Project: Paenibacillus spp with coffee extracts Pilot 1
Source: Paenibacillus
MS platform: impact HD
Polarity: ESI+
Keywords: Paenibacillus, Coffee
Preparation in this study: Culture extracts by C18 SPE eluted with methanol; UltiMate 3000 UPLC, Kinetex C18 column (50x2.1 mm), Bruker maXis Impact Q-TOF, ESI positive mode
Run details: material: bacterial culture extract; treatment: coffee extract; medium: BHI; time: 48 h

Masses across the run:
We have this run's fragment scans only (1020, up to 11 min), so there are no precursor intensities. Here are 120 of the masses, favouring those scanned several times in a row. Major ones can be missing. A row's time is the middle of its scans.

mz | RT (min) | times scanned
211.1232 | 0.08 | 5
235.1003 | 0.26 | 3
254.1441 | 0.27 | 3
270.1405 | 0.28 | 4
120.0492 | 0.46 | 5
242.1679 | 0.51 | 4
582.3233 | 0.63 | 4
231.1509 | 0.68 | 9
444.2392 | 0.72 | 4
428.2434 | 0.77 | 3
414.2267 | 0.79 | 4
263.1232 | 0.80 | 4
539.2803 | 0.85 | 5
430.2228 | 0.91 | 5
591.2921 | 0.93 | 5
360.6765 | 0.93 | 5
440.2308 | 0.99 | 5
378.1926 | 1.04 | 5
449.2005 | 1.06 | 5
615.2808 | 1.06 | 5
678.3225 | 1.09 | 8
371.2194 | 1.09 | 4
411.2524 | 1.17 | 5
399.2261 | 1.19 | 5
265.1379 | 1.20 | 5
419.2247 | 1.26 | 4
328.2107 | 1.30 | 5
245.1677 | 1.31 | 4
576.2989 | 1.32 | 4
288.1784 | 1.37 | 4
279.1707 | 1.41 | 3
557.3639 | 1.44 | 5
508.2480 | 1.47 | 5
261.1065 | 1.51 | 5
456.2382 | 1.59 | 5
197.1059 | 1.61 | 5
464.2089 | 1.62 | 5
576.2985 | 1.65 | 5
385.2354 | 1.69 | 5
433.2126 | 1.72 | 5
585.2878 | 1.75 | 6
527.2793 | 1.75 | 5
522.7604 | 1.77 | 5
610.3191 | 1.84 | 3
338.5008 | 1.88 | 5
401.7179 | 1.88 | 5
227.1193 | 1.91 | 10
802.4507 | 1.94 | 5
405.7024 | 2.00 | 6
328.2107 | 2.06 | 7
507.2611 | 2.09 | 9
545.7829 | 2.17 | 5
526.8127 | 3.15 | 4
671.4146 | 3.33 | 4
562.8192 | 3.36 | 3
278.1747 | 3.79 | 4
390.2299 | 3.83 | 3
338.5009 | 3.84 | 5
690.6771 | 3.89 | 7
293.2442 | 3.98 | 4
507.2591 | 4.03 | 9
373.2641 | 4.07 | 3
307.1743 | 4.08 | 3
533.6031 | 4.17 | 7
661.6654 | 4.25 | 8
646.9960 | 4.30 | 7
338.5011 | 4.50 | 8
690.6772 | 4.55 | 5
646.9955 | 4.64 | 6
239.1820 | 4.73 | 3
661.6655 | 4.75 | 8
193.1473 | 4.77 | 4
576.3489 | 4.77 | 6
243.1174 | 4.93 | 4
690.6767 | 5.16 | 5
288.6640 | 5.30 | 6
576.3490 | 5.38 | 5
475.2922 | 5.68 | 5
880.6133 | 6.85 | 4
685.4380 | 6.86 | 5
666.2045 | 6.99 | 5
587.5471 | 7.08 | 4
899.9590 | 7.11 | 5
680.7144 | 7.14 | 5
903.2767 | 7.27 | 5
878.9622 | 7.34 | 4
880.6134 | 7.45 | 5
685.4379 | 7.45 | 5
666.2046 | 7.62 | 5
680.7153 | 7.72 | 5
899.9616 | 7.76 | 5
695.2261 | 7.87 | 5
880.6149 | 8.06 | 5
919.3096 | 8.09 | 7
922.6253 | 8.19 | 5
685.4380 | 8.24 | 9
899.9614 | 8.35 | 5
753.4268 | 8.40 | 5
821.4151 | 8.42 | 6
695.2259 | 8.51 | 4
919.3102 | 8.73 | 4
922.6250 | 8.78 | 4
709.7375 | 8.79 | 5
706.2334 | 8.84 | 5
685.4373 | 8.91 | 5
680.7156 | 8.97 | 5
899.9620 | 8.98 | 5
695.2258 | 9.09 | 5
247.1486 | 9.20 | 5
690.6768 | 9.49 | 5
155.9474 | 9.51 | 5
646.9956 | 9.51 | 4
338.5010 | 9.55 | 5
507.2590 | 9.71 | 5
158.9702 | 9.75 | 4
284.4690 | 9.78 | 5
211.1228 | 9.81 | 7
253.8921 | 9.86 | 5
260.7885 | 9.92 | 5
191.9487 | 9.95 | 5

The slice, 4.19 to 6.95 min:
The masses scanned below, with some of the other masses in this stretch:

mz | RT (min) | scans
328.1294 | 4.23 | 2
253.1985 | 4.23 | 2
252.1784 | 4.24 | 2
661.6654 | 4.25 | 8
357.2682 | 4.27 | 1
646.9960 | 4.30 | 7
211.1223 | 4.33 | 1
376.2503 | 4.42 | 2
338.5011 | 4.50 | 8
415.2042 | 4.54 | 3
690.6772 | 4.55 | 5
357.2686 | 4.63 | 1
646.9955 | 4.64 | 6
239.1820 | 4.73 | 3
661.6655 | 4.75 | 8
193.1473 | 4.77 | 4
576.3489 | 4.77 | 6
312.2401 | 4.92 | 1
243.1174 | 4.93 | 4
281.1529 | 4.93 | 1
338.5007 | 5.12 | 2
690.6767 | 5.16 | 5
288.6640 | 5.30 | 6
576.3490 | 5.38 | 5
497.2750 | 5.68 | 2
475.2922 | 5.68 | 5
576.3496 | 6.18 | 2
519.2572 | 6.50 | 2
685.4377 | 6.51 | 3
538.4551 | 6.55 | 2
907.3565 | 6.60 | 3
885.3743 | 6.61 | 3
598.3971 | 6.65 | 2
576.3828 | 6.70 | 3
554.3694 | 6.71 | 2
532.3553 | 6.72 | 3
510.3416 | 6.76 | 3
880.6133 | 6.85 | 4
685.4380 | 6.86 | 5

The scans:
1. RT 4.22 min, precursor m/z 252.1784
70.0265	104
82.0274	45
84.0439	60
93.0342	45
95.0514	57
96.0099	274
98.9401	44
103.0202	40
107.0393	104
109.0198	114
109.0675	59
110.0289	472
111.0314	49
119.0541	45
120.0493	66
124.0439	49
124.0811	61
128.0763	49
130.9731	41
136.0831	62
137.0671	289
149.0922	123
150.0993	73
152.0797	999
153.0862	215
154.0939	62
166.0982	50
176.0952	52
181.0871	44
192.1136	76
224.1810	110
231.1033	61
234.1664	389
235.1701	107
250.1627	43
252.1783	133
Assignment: Precursor loses H2O to 234.1664. Formula: undetermined. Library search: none.

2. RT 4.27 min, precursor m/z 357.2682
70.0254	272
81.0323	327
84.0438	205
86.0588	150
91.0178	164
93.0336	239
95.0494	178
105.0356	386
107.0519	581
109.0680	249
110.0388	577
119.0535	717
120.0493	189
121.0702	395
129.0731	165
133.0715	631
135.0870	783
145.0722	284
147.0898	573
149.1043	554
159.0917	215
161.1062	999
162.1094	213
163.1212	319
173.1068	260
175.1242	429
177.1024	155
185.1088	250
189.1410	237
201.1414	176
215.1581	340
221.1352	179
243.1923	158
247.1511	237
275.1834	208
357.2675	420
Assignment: Low-mass fragments fit 95.0494 C6H7O+, 93.0336 C6H5O+, 84.0438 C4H6NO+. Often a marker: 84.0438 (glutamate or glutamine fragment); isomers are possible. Formula: undetermined. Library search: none.

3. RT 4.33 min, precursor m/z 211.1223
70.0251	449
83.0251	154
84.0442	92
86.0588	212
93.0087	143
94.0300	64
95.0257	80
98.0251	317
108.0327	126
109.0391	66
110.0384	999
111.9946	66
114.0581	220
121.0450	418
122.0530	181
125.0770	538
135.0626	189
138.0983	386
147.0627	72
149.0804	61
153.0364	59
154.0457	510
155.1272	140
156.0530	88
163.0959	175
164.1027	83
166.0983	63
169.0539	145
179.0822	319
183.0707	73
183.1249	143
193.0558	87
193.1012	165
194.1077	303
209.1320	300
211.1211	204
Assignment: Formula: undetermined. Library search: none.

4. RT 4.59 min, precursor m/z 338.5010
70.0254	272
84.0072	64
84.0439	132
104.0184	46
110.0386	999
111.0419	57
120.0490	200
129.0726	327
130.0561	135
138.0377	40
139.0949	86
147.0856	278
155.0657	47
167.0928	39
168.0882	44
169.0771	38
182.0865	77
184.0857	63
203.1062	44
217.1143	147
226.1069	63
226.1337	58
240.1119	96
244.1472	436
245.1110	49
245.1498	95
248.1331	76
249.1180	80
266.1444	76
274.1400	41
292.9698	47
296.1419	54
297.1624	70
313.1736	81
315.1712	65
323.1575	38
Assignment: Low-mass fragments fit 84.0439 C4H6NO+, 84.0072 C3H2NO2+. Formula: undetermined. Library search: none.

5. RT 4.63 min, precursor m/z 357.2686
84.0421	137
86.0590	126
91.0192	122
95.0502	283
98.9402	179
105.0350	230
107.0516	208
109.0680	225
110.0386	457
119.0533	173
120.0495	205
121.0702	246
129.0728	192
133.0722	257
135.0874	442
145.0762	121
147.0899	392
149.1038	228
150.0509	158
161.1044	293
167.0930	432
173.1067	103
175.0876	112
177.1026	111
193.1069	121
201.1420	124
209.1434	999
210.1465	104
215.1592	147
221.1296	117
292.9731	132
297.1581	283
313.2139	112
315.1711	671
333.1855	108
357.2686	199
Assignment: Low-mass fragments fit 145.0762 C9H9N2+. Formula: undetermined. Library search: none.

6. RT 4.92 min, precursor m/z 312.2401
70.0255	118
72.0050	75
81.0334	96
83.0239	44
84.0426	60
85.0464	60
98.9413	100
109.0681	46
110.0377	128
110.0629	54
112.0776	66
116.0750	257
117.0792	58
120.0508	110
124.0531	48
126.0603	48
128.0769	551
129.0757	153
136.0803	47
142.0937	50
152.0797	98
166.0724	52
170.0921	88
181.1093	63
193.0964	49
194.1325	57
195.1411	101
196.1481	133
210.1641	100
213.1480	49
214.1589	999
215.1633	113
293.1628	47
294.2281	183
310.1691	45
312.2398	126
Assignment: Precursor loses H2O to 294.2281. Low-mass fragments fit 170.0921 C7H12N3O2+. Formula: undetermined. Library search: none.

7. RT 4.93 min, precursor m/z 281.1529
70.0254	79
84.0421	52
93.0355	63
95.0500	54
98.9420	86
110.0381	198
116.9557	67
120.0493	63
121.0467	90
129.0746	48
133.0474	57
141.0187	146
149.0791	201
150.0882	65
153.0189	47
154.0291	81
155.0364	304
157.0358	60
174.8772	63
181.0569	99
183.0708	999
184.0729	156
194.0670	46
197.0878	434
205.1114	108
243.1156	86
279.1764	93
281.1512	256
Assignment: Low-mass fragments fit 95.0500 C6H7O+. Formula: undetermined. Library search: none.

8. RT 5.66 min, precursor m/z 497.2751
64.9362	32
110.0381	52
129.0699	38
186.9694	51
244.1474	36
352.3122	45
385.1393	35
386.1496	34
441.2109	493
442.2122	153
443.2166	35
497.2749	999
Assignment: Precursor loses C4H8 to 441.2109. Formula: undetermined. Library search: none.

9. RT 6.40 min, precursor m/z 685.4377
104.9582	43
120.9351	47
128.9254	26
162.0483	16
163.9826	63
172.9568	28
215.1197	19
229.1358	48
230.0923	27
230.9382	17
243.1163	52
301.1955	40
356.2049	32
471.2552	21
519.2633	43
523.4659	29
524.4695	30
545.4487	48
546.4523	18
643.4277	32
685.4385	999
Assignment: Tentative composition C42H63NaO4P+. This ion alone may not settle the call.

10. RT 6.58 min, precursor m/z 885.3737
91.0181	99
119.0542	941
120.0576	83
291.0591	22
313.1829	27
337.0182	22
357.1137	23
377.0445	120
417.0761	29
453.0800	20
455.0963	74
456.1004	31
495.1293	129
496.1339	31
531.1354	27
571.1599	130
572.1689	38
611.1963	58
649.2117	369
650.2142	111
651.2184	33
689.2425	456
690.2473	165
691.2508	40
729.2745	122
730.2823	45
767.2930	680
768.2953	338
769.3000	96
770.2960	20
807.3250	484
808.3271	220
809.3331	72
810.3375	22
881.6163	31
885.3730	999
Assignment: Tentative composition C42H61O20+. This ion alone may not settle the call.

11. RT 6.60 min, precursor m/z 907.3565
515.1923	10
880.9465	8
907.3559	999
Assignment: Tentative composition C42H60NaO20+. This scan alone may not settle the call. Estimated probability 0.70.

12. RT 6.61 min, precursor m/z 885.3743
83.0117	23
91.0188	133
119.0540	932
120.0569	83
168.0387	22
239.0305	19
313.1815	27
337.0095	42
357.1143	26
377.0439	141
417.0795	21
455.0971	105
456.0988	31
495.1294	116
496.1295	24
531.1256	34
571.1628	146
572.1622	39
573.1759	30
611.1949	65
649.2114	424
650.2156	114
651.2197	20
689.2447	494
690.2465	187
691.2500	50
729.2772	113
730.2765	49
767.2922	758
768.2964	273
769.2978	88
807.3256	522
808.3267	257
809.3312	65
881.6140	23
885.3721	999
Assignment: Tentative composition C42H61O20+. This ion alone may not settle the call.

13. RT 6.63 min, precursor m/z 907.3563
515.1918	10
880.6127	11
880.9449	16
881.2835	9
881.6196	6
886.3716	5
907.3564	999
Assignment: Tentative composition C42H60NaO20+. This scan alone may not settle the call.

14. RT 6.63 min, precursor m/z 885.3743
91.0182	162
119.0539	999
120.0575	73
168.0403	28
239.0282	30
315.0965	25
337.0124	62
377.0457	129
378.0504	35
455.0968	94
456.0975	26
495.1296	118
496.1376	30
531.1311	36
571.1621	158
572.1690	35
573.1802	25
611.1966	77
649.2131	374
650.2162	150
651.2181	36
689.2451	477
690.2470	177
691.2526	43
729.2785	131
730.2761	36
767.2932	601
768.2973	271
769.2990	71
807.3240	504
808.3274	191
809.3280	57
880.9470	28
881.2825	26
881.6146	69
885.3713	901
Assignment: Tentative composition C42H61O20+. This ion alone may not settle the call.

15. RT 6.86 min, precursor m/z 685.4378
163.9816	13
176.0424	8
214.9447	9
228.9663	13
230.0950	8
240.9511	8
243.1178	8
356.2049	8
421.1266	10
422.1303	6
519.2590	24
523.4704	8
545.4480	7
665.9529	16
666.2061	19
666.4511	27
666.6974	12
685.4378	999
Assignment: Tentative composition C42H63NaO4P+. This ion alone may not settle the call.

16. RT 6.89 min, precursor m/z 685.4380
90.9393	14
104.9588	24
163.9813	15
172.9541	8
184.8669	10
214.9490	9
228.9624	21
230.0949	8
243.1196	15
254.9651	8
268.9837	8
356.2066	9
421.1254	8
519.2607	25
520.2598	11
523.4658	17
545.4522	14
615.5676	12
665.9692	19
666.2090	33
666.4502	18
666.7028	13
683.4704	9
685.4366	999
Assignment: Tentative composition C42H63NaO4P+. This ion alone may not settle the call.

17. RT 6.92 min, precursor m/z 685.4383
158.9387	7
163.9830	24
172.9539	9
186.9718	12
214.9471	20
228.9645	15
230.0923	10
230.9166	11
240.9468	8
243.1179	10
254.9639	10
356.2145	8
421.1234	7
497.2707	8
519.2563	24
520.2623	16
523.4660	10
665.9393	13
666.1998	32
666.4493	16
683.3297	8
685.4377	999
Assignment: Tentative composition C42H63NaO4P+. This ion alone may not settle the call.

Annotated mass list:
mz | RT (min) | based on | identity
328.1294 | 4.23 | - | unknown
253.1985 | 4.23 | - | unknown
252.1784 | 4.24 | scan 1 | unknown
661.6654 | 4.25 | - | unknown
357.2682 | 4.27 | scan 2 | unknown
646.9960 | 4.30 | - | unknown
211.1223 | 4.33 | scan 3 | unknown
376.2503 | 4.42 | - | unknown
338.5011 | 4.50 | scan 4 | unknown
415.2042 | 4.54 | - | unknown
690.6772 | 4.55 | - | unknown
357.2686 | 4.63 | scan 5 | unknown
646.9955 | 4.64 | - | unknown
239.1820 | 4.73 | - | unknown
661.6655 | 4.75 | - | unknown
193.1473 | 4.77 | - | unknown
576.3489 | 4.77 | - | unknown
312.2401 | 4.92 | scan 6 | unknown
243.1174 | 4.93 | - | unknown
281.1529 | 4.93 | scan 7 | unknown
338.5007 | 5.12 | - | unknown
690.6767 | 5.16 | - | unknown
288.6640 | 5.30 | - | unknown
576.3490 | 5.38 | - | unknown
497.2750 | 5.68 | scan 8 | unknown
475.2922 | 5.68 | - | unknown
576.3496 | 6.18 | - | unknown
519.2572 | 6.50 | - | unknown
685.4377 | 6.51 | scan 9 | tentatively C42H63NaO4P+
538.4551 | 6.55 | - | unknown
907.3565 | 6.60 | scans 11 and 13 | tentatively C42H60NaO20+
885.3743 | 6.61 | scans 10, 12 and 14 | tentatively C42H61O20+
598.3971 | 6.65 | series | probably a PEG-type polymer or detergent, one of a series 44.026 Da apart in neutral mass
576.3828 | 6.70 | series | probably a PEG-type polymer or detergent, one of a series 44.026 Da apart in neutral mass
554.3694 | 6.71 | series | probably a PEG-type polymer or detergent, one of a series 44.026 Da apart in neutral mass
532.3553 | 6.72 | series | probably a PEG-type polymer or detergent, one of a series 44.026 Da apart in neutral mass
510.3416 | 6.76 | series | probably a PEG-type polymer or detergent, one of a series 44.026 Da apart in neutral mass
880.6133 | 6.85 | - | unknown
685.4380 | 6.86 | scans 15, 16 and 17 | tentatively C42H63NaO4P+